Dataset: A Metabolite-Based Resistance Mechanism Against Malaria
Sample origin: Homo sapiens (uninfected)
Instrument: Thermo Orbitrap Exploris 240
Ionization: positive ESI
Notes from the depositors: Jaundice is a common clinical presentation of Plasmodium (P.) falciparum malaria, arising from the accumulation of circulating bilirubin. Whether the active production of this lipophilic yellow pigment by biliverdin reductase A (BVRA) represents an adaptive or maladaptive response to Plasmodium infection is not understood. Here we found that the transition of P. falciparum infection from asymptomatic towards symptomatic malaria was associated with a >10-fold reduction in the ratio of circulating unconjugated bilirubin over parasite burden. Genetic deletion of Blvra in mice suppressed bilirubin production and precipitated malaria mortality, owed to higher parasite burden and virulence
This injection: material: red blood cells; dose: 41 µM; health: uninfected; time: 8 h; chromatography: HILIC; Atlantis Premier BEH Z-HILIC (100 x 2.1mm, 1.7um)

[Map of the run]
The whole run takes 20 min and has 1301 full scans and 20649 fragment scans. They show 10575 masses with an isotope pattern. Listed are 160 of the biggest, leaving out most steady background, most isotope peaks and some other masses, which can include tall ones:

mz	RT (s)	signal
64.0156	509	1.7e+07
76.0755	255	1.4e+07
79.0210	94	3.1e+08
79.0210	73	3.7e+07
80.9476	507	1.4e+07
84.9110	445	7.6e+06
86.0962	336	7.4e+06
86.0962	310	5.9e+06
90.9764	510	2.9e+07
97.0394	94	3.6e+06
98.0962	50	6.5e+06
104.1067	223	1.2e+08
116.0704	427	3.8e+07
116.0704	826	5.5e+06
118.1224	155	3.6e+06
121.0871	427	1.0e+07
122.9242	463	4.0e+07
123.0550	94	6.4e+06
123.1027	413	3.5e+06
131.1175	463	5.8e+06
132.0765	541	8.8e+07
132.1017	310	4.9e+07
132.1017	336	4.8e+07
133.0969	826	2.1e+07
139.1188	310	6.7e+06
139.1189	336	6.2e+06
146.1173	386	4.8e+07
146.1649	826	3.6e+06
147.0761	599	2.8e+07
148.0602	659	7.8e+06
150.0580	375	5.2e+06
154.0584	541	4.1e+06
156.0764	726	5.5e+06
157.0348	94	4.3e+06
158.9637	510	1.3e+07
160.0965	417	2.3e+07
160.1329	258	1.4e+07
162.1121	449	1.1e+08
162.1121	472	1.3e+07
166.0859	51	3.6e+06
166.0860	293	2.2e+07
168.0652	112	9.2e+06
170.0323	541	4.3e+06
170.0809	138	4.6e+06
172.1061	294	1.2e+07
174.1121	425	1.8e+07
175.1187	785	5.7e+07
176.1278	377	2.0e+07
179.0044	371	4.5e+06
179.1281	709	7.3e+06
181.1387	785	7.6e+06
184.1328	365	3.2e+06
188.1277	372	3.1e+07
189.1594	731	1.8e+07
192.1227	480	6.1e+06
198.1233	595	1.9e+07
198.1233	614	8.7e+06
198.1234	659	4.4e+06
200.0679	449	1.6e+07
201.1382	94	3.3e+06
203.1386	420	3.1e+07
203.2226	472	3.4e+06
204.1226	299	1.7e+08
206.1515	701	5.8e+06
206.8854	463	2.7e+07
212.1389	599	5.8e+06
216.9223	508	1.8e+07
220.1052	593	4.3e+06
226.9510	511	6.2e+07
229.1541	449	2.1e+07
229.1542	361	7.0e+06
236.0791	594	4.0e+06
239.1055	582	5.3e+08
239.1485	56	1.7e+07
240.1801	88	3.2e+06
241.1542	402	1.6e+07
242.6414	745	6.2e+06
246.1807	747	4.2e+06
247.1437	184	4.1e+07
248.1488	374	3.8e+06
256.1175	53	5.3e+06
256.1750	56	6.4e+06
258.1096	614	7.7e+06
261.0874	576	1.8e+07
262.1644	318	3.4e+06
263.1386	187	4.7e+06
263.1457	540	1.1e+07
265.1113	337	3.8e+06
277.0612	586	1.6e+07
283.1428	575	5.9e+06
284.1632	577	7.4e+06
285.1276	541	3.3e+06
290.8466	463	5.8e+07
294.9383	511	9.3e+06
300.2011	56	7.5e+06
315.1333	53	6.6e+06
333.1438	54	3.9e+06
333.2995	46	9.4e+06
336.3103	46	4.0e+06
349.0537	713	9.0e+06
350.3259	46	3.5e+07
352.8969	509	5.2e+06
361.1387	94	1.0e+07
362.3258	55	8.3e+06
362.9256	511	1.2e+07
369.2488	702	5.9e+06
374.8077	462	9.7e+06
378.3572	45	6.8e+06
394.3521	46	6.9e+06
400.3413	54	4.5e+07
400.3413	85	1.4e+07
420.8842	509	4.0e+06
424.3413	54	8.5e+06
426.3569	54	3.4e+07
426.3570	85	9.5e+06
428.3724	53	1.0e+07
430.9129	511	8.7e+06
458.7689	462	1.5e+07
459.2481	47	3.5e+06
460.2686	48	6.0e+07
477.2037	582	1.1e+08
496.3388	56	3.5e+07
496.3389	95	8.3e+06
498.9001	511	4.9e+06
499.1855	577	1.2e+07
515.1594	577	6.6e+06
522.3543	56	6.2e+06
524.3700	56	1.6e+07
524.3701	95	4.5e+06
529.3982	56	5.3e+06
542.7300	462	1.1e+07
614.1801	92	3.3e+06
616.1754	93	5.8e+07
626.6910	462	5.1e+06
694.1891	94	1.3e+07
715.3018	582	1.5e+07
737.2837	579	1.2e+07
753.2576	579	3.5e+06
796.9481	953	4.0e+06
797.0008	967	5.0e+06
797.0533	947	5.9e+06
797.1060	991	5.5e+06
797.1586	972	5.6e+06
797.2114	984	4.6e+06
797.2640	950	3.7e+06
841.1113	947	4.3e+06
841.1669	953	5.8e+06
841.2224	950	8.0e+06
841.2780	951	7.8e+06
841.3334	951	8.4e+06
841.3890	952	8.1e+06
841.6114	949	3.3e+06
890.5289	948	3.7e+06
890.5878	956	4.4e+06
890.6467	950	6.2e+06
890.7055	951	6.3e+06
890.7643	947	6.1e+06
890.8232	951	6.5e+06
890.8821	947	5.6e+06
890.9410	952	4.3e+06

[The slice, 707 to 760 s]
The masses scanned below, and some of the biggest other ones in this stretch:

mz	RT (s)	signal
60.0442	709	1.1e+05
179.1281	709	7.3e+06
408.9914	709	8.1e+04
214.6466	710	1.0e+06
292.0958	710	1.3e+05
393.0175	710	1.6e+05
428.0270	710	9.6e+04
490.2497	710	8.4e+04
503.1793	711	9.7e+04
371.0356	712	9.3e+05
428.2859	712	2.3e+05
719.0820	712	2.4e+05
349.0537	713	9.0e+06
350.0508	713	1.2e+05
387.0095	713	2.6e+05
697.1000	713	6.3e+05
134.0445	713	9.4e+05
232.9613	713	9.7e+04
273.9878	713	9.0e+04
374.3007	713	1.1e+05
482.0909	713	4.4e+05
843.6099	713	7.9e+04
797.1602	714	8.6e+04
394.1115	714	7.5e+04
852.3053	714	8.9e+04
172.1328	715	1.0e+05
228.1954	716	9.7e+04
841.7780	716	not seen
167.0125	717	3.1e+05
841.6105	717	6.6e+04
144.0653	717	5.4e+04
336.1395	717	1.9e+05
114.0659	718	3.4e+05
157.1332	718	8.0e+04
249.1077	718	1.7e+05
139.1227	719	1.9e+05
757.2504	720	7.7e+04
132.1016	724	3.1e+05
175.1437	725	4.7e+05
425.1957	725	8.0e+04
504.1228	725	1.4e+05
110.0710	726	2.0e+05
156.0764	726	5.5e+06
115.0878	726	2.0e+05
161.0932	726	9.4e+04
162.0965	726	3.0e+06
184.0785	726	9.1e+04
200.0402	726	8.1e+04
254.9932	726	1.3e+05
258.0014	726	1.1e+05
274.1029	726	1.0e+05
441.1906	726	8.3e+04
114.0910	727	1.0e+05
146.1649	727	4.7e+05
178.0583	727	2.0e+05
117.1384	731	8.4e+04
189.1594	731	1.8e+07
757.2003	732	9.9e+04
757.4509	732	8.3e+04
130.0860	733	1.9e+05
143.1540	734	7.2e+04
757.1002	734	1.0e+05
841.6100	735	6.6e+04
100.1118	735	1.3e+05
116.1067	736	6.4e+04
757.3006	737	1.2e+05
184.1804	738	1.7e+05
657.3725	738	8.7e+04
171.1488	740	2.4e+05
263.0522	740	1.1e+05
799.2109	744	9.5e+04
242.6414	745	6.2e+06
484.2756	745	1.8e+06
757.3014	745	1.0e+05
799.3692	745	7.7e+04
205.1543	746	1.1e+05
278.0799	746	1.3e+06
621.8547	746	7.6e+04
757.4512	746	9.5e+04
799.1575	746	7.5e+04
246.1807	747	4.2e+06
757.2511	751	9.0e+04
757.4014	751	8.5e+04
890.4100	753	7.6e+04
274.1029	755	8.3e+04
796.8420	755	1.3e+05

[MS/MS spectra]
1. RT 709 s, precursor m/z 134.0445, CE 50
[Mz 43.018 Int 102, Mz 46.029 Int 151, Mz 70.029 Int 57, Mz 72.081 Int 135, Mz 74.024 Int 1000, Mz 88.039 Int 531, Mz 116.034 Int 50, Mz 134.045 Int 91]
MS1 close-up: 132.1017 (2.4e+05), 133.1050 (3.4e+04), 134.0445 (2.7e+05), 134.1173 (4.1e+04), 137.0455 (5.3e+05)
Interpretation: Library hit: Aspartic acid; C4H7NO4; [M+H]+; O=C(O)CC(N)C(=O)O. Compound class: Carboxylic acids and derivatives.
Fragment ions: 43.018 C2H3O+ loss of C2H5NO3; 46.029 CH4NO+ loss of C3H4O3; 70.029 C3H4NO+ loss of CH2O2 + H2O; 74.024 C2H4NO2+ loss of C2H4O2; 88.039 C3H6NO2+ loss of CH2O2; 116.034 C4H6NO3+ loss of H2O; 134.045 C4H8NO4+ (precursor)

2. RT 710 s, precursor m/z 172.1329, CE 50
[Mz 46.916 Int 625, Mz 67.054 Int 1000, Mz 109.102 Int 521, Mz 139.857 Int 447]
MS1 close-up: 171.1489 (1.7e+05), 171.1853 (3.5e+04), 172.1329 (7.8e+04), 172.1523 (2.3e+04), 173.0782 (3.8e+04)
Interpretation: The ion is C9H18NO2+.
Fragment ions: 67.054 C5H7+; 109.102 C8H13+ loss of CH5NO2

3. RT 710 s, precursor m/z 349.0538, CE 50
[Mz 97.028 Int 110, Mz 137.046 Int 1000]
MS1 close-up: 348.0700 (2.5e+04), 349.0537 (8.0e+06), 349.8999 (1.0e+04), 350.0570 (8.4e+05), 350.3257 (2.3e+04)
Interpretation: Putatively Inosine-5'-monophosphate (C10H13N4O8P, [M+H]+): O=P(O)(O)OCC1OC(n2cnc3c(O)ncnc32)C(O)C1O Stereochemistry is not determined. Class: Purine nucleotides.
Fragment ions: 97.028 C5H5O2+; 137.046 C5H5N4O+

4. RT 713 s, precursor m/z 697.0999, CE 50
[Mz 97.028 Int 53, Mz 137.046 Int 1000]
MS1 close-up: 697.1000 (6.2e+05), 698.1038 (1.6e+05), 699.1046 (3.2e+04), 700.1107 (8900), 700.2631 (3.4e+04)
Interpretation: Elutes with scan 3, and together they fit one molecule, C10H13N4O8P, as [M+H]+ there and [2M+H]+ here. The ion is then C20H27N8O16P2+.
Fragment ions: 97.028 C5H5O2+; 137.046 C5H5N4O+

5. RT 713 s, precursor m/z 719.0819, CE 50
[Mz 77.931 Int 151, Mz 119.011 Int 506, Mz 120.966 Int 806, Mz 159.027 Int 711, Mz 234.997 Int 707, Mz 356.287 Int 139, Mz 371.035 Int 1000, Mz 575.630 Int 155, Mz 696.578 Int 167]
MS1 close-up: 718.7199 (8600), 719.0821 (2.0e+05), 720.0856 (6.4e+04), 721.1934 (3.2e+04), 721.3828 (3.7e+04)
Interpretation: Elutes with scan 3, and together they fit one molecule, C10H13N4O8P, as [M+H]+ there and [2M+Na]+ here. So this ion is probably C20H26N8NaO16P2+.

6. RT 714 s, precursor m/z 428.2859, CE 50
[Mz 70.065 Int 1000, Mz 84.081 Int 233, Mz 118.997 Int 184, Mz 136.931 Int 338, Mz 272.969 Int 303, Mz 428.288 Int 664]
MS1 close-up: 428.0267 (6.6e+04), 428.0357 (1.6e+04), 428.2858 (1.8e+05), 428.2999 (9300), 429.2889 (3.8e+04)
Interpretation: By mass alone: 84.081 C5H10N+, 70.065 C4H8N+. No formula scored well. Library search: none.

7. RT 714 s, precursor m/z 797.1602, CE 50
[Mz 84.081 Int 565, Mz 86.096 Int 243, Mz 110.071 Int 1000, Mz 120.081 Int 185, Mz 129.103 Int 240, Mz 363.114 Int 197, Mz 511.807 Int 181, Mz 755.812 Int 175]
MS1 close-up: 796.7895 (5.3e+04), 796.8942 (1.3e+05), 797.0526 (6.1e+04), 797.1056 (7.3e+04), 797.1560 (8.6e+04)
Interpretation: By mass alone: 120.081 C8H10N+, 110.071 C5H8N3+, 84.081 C5H10N+. No formula scored well. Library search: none. The spectrum may be mixed.

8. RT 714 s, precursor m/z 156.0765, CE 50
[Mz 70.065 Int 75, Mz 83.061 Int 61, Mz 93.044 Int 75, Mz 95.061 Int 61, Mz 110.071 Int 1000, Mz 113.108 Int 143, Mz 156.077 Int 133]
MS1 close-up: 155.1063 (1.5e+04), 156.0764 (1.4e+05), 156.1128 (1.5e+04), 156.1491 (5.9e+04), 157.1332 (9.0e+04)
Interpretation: [M+H]+ of C6H9N3O2, probably histidine, NC(Cc1c[nH]cn1)C(=O)O. Likely class: Carboxylic acids and derivatives.
Ranked candidates for C6H9N3O2 [M+H]+: histidine, NC(Cc1c[nH]cn1)C(=O)O 86%; something else 14%
Fragment ions: 70.065 C4H8N+ loss of C2H2N2O2; 83.061 C4H7N2+ loss of C2H3NO2; 93.044 C5H5N2+ loss of CH5NO2; 95.061 C5H7N2+ loss of CH3NO2; 110.071 C5H8N3+ histidine immonium; 156.077 C6H10N3O2+ (precursor)

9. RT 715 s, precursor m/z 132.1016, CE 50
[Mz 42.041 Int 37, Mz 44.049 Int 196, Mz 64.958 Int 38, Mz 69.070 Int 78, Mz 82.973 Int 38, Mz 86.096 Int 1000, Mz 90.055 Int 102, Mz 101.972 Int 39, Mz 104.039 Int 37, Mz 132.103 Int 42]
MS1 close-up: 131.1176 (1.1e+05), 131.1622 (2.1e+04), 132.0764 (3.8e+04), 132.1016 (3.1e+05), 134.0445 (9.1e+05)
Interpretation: [M+H]+ of C6H13NO2; probably Leucine, CC(C)CC(N)C(=O)O or a near isomer. Likely class: Carboxylic acids and derivatives.
Fragment ions: 44.049 C2H6N+ loss of C4H8O2; 69.070 C5H9+ loss of CH5NO2; 86.096 C5H12N+ loss of CH2O2; 90.055 C3H8NO2+ loss of C3H6; 132.103 C6H14NO2+ (precursor)

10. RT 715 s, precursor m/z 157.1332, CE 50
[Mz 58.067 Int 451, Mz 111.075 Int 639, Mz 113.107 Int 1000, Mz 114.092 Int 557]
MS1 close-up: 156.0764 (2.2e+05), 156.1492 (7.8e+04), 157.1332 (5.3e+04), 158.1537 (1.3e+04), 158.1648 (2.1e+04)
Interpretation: Ion C8H17N2O+, likely [M+H]+ of C8H16N2O; structure open.
Ranked candidates for C8H16N2O [M+H]+: 1-(4-ethylpiperazin-1-yl)ethanone, CCN1CCN(C(C)=O)CC1 10%; 4-oxa-1,8-diazabicyclo[5.3.1]undecane, C1CN2CCOCCC(C2)N1 4%; something else 86%
Fragment ions: 113.107 C6H13N2+ loss of C2H4O; 114.092 C6H12NO+ loss of C2H5N

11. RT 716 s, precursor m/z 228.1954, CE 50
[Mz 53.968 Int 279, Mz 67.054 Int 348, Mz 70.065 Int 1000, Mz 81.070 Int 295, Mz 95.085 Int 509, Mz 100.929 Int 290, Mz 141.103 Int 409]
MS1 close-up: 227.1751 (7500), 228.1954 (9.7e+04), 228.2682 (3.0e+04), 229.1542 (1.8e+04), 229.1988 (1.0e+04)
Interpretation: Ion C13H26NO2+, likely [M+H]+ of C13H25NO2; structure open.
Fragment ions: 67.054 C5H7+; 70.065 C4H8N+; 81.070 C6H9+; 95.085 C7H11+

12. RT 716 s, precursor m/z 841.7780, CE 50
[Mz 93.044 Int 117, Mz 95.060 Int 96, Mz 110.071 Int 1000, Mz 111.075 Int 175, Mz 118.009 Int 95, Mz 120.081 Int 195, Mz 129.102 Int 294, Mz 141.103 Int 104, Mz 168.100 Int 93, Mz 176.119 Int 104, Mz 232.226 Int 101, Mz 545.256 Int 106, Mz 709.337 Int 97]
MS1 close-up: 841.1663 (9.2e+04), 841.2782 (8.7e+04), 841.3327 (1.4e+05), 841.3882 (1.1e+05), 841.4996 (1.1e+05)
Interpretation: By mass alone: 129.102 C6H13N2O+, 110.071 C5H8N3+, 95.060 C5H7N2+, 93.044 C5H5N2+. No formula scored well. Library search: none.

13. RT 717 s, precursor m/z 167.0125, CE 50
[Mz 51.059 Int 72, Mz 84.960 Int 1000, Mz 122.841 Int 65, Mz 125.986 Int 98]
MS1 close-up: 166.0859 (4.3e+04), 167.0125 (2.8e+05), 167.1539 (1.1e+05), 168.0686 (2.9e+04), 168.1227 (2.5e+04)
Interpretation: Likely inorganic or metal-containing ion.

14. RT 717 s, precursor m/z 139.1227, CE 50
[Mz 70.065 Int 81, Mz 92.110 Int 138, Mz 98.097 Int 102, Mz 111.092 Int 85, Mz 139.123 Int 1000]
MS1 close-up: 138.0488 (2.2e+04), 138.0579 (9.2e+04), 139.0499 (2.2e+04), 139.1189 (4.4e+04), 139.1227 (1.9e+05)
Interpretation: The ion is C8H15N2+.
Fragment ions: 70.065 C4H8N+ loss of C4H7N; 98.097 C6H12N+ loss of C2H3N; 111.092 C6H11N2+ loss of C2H4; 139.123 C8H15N2+ (precursor)

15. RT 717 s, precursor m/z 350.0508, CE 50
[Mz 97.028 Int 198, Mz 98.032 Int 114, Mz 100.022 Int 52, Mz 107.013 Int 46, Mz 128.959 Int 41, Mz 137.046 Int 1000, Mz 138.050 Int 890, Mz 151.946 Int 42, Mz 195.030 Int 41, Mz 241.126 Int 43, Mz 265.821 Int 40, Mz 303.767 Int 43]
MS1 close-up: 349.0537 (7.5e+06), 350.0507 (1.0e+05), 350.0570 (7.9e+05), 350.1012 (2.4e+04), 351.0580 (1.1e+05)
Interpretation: Ranked ion formulas (unconfirmed): C16H16NO4S2+, score 0.90. If right, neutral C16H15NO4S2, [M+H]+. Under C16H16NO4S2+: assigned ions: 195.030 C10H11S2+, 151.946 C2H2NO3S2+, 100.022 C4H6NS+, 97.028 C5H5O2+. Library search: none. The spectrum may be mixed.

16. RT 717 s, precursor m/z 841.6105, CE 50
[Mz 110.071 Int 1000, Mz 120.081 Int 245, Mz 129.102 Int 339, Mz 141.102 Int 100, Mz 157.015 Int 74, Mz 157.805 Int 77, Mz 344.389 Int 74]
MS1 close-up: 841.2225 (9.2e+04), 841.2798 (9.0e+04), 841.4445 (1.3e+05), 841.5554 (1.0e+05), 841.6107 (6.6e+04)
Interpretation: By mass alone: 129.102 C6H13N2O+, 110.071 C5H8N3+. No formula scored well. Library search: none. The spectrum may be mixed.

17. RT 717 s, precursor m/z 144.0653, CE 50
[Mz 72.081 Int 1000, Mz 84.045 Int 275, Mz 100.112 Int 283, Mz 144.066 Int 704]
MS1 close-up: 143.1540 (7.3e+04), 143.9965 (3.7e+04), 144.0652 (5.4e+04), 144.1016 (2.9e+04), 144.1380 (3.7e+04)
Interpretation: Ion C6H10NO3+, likely [M+H]+ of C6H9NO3; structure open. The spectrum may be mixed.
Ranked candidates for C6H9NO3 [M+H]+: Trimethadione, CN1C(=O)OC(C)(C)C1=O 41%; 5,6-dimethylmorpholine-2,3-dione, CC1NC(=O)C(=O)OC1C 3%; something else 56%
Fragment ions: 72.081 C4H10N+ loss of C2O3; 84.045 C4H6NO+ loss of C2H4O2; 144.066 C6H10NO3+ (precursor)

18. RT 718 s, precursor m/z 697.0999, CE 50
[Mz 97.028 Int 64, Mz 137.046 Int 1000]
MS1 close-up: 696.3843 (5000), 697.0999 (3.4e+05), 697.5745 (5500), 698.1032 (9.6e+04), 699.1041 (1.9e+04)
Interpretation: Comes out with scan 3, and the two masses fit one molecule, C10H13N4O8P, as [M+H]+ there and [2M+H]+ here. That would make the ion C20H27N8O16P2+.
Fragment ions: 97.028 C5H5O2+; 137.046 C5H5N4O+

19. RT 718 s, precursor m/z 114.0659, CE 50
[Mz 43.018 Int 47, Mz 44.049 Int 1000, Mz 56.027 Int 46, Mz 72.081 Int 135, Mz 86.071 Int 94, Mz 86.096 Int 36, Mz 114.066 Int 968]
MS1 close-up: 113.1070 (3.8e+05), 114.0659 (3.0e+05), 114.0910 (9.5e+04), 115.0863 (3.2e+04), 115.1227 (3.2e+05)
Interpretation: [M+H]+ of C4H7N3O, probably Creatinine, CN1CC(=O)NC1=N. Likely class: Carboxylic acids and derivatives.
Ranked candidates for C4H7N3O [M+H]+: Creatinine, CN1CC(=O)NC1=N 87%; something else 13%
Fragment ions: 43.018 C2H3O+ loss of C2H5N3; 44.049 C2H6N+ loss of C2H2N2O; 86.071 C3H8N3+ loss of CO; 114.066 C4H8N3O+ (precursor)

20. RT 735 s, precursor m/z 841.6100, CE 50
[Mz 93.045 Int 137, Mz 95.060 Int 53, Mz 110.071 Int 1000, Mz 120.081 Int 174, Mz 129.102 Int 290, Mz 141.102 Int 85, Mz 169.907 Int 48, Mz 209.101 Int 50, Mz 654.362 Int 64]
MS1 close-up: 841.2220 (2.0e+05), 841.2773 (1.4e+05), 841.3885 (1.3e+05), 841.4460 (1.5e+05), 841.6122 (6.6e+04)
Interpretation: By mass alone: 141.102 C7H13N2O+, 129.102 C6H13N2O+, 120.081 C8H10N+, 110.071 C5H8N3+, 95.060 C5H7N2+, 93.045 C5H5N2+. No formula scored well. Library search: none. The spectrum may be mixed.

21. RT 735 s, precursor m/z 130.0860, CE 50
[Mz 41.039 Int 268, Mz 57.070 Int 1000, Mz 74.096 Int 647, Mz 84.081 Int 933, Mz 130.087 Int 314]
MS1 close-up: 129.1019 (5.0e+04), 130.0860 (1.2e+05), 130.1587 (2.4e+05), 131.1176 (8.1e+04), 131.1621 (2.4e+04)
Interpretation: The ion is C6H12NO2+. May be an in-source fragment.
Fragment ions: 41.039 C3H5+ loss of C3H7NO2; 57.070 C4H9+ loss of C2H3NO2; 74.096 C4H12N+ loss of C2O2; 84.081 C5H10N+ loss of CH2O2; 130.087 C6H12NO2+ (precursor)

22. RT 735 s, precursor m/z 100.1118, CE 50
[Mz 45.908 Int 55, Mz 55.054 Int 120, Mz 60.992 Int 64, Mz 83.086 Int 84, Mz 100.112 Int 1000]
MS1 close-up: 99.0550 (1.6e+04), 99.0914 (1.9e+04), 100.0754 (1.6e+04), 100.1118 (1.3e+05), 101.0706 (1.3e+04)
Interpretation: The ion is C6H14N+.
Fragment ions: 55.054 C4H7+ loss of C2H7N; 83.086 C6H11+ loss of NH3; 100.112 C6H14N+ (precursor)

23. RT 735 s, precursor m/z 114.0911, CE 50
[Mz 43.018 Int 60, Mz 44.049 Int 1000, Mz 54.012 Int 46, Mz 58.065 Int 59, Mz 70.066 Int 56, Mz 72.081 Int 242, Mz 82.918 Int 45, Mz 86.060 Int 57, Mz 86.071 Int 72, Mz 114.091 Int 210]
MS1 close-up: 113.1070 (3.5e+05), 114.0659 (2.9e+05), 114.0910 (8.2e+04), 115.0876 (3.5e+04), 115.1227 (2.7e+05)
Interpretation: The ion is C6H12NO+.
Fragment ions: 43.018 C2H3O+ loss of C4H9N; 44.049 C2H6N+ loss of C4H6O; 58.065 C3H8N+ loss of C3H4O; 70.066 C4H8N+ loss of C2H4O; 72.081 C4H10N+ loss of C2H2O; 86.060 C4H8NO+ loss of C2H4; 114.091 C6H12NO+ (precursor)

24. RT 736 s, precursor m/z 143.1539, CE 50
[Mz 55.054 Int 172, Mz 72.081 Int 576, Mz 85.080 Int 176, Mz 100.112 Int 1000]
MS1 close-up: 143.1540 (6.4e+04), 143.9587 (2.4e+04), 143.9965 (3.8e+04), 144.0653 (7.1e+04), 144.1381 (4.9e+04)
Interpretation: The ion is C8H19N2+.
Fragment ions: 55.054 C4H7+ loss of C4H12N2; 72.081 C4H10N+ loss of C4H9N; 100.112 C6H14N+ loss of C2H5N

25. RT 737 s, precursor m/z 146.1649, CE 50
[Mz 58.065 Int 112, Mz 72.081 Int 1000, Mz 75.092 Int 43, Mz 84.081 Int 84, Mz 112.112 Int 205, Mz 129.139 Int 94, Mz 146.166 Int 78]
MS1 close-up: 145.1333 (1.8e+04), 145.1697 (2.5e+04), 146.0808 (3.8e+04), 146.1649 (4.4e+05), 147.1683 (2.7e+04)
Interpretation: spermidine, C7H19N3, [M+H]+, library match (level 2). SMILES NCCCCNCCCN Stereochemistry is not determined. Belongs to Organic nitrogen compounds > Organonitrogen compounds.
Fragment ions: 58.065 C3H8N+ loss of C4H12N2; 72.081 C4H10N+ loss of C3H10N2; 75.092 C3H11N2+ loss of C4H9N; 129.139 C7H17N2+ loss of NH3; 146.166 C7H20N3+ (precursor)

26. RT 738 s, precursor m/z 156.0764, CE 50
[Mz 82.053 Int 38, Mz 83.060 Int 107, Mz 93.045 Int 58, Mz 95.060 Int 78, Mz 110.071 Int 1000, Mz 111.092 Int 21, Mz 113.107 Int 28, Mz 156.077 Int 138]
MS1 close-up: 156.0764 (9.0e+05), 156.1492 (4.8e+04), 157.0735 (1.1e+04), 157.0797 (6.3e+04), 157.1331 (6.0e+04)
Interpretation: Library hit: histidine; C6H9N3O2; [M+H]+; NC(Cc1cnc[nH]1)C(=O)O. Compound class: Organic acids and derivatives / Carboxylic acids and derivatives.
Fragment ions: 83.060 C4H7N2+ loss of C2H3NO2; 93.045 C5H5N2+ loss of CH5NO2; 95.060 C5H7N2+ loss of CH3NO2; 110.071 C5H8N3+ histidine immonium; 156.077 C6H10N3O2+ (precursor)

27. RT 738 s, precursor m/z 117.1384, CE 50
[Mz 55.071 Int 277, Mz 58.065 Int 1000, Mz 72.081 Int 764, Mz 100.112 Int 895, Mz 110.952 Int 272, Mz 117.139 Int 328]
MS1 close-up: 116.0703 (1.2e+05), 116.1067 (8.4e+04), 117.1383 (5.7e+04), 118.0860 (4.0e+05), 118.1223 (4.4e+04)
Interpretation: Ion C6H17N2+, likely [M+H]+ of C6H16N2; structure open. Likely class: Organonitrogen compounds.
Ranked candidates for C6H16N2 [M+H]+: N'-propylpropane-1,3-diamine, CCCNCCCN 33%; N'-propan-2-ylpropane-1,3-diamine, CC(C)NCCCN 7%; 2-N-propylpropane-1,2-diamine, CCCNC(C)CN 6%; something else 54%
Fragment ions: 58.065 C3H8N+ loss of C3H9N; 72.081 C4H10N+ loss of C2H7N; 100.112 C6H14N+ loss of NH3; 117.139 C6H17N2+ (precursor)

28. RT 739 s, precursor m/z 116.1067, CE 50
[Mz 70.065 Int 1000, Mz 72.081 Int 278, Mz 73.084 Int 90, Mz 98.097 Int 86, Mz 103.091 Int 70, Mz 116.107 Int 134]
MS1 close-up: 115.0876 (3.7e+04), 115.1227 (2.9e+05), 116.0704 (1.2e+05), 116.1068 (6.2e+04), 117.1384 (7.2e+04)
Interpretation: The ion is C6H14NO+.
Fragment ions: 70.065 C4H8N+ loss of C2H6O; 72.081 C4H10N+ loss of C2H4O; 98.097 C6H12N+ loss of H2O; 116.107 C6H14NO+ (precursor)

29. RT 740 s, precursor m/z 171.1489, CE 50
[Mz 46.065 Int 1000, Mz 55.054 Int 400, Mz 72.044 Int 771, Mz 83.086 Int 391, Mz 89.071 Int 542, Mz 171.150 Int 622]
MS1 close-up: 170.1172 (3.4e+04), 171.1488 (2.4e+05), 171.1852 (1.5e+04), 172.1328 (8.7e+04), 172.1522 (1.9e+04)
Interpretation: [M+H]+ of C9H18N2O: 3-Cyclohexyl-1,1-dimethylurea, CN(C)C(=O)NC1CCCCC1. Likely class: Organic carbonic acids and derivatives.
Ranked candidates for C9H18N2O [M+H]+: 3-Cyclohexyl-1,1-dimethylurea, CN(C)C(=O)NC1CCCCC1 92%; something else 8%
Fragment ions: 46.065 C2H8N+; 55.054 C4H7+; 72.044 C3H6NO+ loss of C6H13N; 83.086 C6H11+ loss of C3H8N2O; 89.071 C3H9N2O+ loss of C6H10; 171.150 C9H19N2O+ (precursor)

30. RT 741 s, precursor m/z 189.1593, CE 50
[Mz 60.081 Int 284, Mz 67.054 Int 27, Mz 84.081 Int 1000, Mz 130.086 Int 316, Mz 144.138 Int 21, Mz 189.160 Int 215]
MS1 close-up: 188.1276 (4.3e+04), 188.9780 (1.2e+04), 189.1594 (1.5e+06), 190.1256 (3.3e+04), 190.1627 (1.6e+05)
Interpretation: Nepsilon,nepsilon,nepsilon-trimethyllysine, C9H20N2O2, [M+H]+, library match (level 2). SMILES O=C([O-])C(N)CCCC[N+](C)(C)C. Class: Organic acids and derivatives > Carboxylic acids and derivatives.
Fragment ions: 60.081 C3H10N+ protonated trimethylamine; 67.054 C5H7+; 84.081 C5H10N+; 130.086 C6H12NO2+ loss of C3H9N; 144.138 C8H18NO+ loss of CH3NO; 189.160 C9H21N2O2+ (precursor)

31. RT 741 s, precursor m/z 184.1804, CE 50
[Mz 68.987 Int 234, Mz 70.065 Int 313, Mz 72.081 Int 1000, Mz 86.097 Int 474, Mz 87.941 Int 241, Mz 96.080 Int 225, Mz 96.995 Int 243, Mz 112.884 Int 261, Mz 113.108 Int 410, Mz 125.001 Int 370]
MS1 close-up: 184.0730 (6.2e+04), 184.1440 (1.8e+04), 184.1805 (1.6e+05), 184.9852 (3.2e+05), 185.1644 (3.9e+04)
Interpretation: The ion is C10H22N3+.
Fragment ions: 70.065 C4H8N+; 72.081 C4H10N+; 86.097 C5H12N+ loss of C5H10N2; 96.080 C6H10N+ loss of C4H12N2; 113.108 C6H13N2+ loss of C4H9N

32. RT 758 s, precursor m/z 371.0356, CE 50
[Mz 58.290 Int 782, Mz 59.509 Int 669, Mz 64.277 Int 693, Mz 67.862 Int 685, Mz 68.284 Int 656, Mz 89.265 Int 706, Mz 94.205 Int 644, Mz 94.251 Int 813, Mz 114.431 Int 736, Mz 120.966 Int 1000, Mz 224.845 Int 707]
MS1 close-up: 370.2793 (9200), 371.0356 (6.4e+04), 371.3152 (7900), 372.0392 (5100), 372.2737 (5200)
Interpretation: This mass peaks at the same time as that of scan 3, and together they fit one molecule, C10H13N4O8P, as [M+H]+ there and [M+Na]+ here. The ion is then C10H13N4NaO8P+.

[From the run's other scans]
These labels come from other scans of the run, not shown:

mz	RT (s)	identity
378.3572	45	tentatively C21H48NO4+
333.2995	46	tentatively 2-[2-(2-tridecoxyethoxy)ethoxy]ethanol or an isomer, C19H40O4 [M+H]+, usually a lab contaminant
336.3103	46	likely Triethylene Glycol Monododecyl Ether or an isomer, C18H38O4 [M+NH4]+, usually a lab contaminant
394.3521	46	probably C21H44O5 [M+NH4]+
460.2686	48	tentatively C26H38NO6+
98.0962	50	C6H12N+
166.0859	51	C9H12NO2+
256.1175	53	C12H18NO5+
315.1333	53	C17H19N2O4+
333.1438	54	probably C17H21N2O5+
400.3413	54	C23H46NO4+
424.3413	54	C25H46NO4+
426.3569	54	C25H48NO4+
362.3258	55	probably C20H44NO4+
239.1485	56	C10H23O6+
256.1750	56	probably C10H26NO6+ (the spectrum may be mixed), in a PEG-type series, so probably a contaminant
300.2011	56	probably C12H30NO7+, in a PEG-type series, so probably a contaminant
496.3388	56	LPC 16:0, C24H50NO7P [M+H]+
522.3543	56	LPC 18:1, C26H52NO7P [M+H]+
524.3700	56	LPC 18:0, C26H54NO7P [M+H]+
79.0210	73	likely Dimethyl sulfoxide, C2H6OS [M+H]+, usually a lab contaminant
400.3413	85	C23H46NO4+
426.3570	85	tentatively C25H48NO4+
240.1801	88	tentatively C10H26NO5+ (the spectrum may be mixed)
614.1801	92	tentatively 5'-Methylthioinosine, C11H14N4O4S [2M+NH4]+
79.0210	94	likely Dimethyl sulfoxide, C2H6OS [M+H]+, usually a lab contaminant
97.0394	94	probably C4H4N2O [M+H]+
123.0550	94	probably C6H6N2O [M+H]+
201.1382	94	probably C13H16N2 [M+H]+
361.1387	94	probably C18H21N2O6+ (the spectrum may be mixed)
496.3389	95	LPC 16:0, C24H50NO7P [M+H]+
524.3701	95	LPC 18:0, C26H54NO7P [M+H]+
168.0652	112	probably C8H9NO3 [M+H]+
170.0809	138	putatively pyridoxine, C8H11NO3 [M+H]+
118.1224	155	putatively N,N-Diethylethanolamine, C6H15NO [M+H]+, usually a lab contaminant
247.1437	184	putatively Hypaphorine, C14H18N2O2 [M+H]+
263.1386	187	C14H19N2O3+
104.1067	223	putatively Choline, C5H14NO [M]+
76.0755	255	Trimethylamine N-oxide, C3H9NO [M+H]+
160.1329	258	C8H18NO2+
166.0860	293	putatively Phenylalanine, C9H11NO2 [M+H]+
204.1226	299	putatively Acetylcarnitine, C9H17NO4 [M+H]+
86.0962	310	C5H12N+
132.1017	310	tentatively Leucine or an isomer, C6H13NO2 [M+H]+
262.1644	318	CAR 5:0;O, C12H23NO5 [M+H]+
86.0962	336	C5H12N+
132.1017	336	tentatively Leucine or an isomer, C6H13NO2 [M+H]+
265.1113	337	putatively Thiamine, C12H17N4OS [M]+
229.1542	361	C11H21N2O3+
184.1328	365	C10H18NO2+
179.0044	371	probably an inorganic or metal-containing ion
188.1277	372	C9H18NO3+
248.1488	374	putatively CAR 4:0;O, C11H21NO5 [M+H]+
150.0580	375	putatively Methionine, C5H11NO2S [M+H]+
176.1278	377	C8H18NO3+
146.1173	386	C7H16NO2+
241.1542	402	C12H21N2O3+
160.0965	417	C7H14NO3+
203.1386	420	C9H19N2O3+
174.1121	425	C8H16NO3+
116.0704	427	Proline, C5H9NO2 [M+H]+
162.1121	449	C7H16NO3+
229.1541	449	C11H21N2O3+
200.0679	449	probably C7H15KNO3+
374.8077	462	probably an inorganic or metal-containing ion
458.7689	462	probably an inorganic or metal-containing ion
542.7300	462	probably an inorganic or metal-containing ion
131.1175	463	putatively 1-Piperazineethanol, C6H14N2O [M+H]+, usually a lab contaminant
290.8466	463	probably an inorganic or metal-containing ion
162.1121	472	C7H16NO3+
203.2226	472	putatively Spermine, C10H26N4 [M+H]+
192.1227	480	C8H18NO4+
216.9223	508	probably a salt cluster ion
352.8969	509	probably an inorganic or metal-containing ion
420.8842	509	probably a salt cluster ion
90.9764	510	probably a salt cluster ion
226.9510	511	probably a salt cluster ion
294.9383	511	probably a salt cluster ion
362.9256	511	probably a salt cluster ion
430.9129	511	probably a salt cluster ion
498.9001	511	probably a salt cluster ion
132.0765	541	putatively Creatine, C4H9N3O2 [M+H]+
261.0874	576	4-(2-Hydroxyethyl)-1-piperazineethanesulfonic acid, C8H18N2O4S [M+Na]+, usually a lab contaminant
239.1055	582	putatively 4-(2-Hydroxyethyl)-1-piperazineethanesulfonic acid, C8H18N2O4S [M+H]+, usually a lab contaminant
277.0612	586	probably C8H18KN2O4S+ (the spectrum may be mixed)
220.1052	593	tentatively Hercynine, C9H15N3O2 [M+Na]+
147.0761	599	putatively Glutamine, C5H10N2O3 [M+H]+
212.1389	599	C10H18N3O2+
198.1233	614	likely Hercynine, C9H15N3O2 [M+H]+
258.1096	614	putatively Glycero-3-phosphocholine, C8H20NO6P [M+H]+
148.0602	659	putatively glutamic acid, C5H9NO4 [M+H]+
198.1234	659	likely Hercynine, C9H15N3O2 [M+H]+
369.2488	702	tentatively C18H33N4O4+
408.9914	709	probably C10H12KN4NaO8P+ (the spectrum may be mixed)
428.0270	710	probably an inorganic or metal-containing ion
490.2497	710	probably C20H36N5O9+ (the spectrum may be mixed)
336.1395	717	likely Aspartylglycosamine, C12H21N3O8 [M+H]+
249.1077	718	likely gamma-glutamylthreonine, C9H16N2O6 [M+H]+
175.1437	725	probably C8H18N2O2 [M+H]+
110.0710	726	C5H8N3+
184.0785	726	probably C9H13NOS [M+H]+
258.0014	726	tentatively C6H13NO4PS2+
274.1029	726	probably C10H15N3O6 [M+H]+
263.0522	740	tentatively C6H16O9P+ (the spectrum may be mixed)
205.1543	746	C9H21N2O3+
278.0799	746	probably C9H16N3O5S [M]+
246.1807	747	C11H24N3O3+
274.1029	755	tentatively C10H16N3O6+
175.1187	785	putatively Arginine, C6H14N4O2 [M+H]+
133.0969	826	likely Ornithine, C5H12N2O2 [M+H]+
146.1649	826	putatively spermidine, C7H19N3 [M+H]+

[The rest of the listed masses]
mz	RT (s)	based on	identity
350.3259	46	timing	probably [M+NH4]+ of the molecule that gives 333.2995 (tentatively 2-[2-(2-tridecoxyethoxy)ethoxy]ethanol or an isomer), usually a lab contaminant
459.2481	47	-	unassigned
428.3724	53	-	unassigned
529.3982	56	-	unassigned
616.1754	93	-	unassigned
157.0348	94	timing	probably [2M+H]+ of the molecule that gives 79.0210 (likely Dimethyl sulfoxide), usually a lab contaminant
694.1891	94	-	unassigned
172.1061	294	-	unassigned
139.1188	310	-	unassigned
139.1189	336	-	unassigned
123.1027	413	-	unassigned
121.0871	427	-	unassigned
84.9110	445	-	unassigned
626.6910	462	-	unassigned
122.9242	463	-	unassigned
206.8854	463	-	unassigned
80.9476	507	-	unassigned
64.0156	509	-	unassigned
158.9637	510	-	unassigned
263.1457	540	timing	probably [2M+H]+ of the molecule that gives 132.0765 (putatively Creatine)
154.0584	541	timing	probably [M+Na]+ of the molecule that gives 132.0765 (putatively Creatine)
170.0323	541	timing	probably [M+K]+ of the molecule that gives 132.0765 (putatively Creatine)
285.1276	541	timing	probably [2M+Na]+ of the molecule that gives 132.0765 (putatively Creatine)
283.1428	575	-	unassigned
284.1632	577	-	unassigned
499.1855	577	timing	probably [2M+Na]+ of the molecule that gives 261.0874 (C8H18N2O4S), usually a lab contaminant
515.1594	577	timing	probably [2M+K]+ of the molecule that gives 261.0874 (C8H18N2O4S), usually a lab contaminant
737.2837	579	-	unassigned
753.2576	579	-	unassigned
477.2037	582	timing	probably [2M+H]+ of the molecule that gives 239.1055 (C8H18N2O4S), usually a lab contaminant
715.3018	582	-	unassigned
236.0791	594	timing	probably [M+K]+ of the molecule that gives 220.1052 (tentatively Hercynine)
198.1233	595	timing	probably [M+H]+ of the molecule that gives 220.1052 (tentatively Hercynine)
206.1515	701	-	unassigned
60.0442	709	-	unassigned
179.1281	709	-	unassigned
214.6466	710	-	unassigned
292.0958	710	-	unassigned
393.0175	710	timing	probably [M+2Na-H]+ of the molecule that gives 349.0537 (putatively Inosine-5'-monophosphate)
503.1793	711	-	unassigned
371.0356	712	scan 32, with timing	probably [M+Na]+ of the molecule that gives 349.0537 (putatively Inosine-5'-monophosphate)
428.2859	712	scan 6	unassigned
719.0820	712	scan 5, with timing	probably [2M+Na]+ of the molecule that gives 349.0537 (putatively Inosine-5'-monophosphate)
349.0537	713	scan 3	putatively Inosine-5'-monophosphate, C10H13N4O8P [M+H]+
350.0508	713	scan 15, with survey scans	probably an isotope peak of 349.0537
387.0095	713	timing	probably [M+K]+ of the molecule that gives 349.0537 (putatively Inosine-5'-monophosphate)
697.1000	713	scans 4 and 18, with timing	probably [2M+H]+ of the molecule that gives 349.0537 (putatively Inosine-5'-monophosphate)
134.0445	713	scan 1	putatively Aspartic acid, C4H7NO4 [M+H]+
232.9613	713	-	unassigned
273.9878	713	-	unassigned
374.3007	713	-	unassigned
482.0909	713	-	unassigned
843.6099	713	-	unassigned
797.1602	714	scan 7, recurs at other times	unassigned (perhaps background, or a peak's tail)
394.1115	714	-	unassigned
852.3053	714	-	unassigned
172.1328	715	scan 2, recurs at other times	C9H18NO2+ (perhaps background, or a peak's tail)
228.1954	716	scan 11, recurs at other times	probably C13H25NO2 [M+H]+ (perhaps background, or a peak's tail)
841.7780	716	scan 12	unassigned
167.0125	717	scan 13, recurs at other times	probably an inorganic or metal-containing ion (perhaps background, or a peak's tail)
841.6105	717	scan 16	unassigned
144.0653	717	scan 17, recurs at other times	probably C6H9NO3 [M+H]+ (the spectrum may be mixed) (perhaps background, or a peak's tail)
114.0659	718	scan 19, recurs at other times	likely Creatinine, C4H7N3O [M+H]+ (perhaps background, or a peak's tail)
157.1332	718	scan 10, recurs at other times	probably C8H16N2O [M+H]+ (perhaps background, or a peak's tail)
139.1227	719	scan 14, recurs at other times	C8H15N2+ (perhaps background, or a peak's tail)
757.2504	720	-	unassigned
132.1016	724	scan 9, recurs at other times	likely Leucine or an isomer, C6H13NO2 [M+H]+ (perhaps background, or a peak's tail)
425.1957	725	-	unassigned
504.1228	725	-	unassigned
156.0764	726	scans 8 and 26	likely histidine, C6H9N3O2 [M+H]+
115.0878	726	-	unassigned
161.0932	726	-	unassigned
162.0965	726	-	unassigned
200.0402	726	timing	probably [M+2Na-H]+ of the molecule that gives 156.0764 (likely histidine)
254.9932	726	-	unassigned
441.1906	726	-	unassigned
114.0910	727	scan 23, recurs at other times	C6H12NO+ (perhaps background, or a peak's tail)
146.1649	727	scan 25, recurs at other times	putatively spermidine, C7H19N3 [M+H]+ (perhaps background, or a peak's tail)
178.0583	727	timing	probably [M+Na]+ of the molecule that gives 156.0764 (likely histidine)
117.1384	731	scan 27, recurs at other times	probably C6H16N2 [M+H]+ (perhaps background, or a peak's tail)
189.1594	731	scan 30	putatively Nepsilon,nepsilon,nepsilon-trimethyllysine, C9H20N2O2 [M+H]+
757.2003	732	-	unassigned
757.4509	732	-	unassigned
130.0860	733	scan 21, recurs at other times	C6H12NO2+ (perhaps background, or a peak's tail)
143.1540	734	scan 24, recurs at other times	C8H19N2+ (perhaps background, or a peak's tail)
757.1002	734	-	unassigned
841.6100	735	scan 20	unassigned
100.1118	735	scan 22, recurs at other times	C6H14N+ (perhaps background, or a peak's tail)
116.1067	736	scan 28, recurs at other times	C6H14NO+ (perhaps background, or a peak's tail)
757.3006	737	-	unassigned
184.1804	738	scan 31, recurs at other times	C10H22N3+ (perhaps background, or a peak's tail)
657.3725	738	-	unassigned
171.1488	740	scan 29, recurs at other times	3-Cyclohexyl-1,1-dimethylurea, C9H18N2O [M+H]+ (perhaps background, or a peak's tail)
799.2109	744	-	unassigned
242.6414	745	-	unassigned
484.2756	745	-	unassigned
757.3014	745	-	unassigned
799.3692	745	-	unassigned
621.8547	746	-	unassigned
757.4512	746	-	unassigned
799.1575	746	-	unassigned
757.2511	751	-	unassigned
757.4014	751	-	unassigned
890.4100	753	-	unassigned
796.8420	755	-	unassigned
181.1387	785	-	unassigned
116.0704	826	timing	probably [M+H-NH3]+ of the molecule that gives 133.0969 (likely Ornithine)
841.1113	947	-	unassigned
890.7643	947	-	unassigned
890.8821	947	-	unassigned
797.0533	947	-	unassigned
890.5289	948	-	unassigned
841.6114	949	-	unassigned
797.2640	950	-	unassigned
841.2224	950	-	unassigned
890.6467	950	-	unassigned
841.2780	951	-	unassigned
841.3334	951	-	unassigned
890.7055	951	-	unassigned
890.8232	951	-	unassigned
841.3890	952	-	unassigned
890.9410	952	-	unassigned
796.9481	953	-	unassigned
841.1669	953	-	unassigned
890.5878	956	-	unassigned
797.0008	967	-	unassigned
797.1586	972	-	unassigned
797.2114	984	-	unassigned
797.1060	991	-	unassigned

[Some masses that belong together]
- At 46 s, 2 masses probably come from one molecule, tentatively 2-[2-(2-tridecoxyethoxy)ethoxy]ethanol or an isomer (C19H40O4), usually a lab contaminant: 333.2995 [M+H]+ and 350.3259 [M+NH4]+.
- At 94 s, 2 masses probably come from one molecule, likely Dimethyl sulfoxide (C2H6OS), usually a lab contaminant: 79.0210 [M+H]+ and 157.0348 [2M+H]+.
- At 541 s, 5 masses probably come from one molecule, putatively Creatine (C4H9N3O2): 132.0765 [M+H]+, 154.0584 [M+Na]+, 170.0323 [M+K]+, 263.1457 [2M+H]+ and 285.1276 [2M+Na]+.
- At 576 s, 3 masses probably come from one molecule, 4-(2-Hydroxyethyl)-1-piperazineethanesulfonic acid (C8H18N2O4S), usually a lab contaminant: 261.0874 [M+Na]+, 499.1855 [2M+Na]+ and 515.1594 [2M+K]+.
- At 582 s, 2 masses probably come from one molecule, putatively 4-(2-Hydroxyethyl)-1-piperazineethanesulfonic acid (C8H18N2O4S), usually a lab contaminant: 239.1055 [M+H]+ and 477.2037 [2M+H]+.
- At 593 s, 3 masses probably come from one molecule, tentatively Hercynine (C9H15N3O2): 220.1052 [M+Na]+, 198.1233 [M+H]+ and 236.0791 [M+K]+.
- At 713 s, 6 masses probably come from one molecule, putatively Inosine-5'-monophosphate (C10H13N4O8P): 349.0537 [M+H]+, 371.0356 [M+Na]+, 387.0095 [M+K]+, 393.0175 [M+2Na-H]+, 697.1000 [2M+H]+ and 719.0820 [2M+Na]+.
- At 726 s, 3 masses probably come from one molecule, likely histidine (C6H9N3O2): 156.0764 [M+H]+, 178.0583 [M+Na]+ and 200.0402 [M+2Na-H]+.
- At 826 s, 2 masses probably come from one molecule, likely Ornithine (C5H12N2O2): 133.0969 [M+H]+ and 116.0704 [M+H-NH3]+.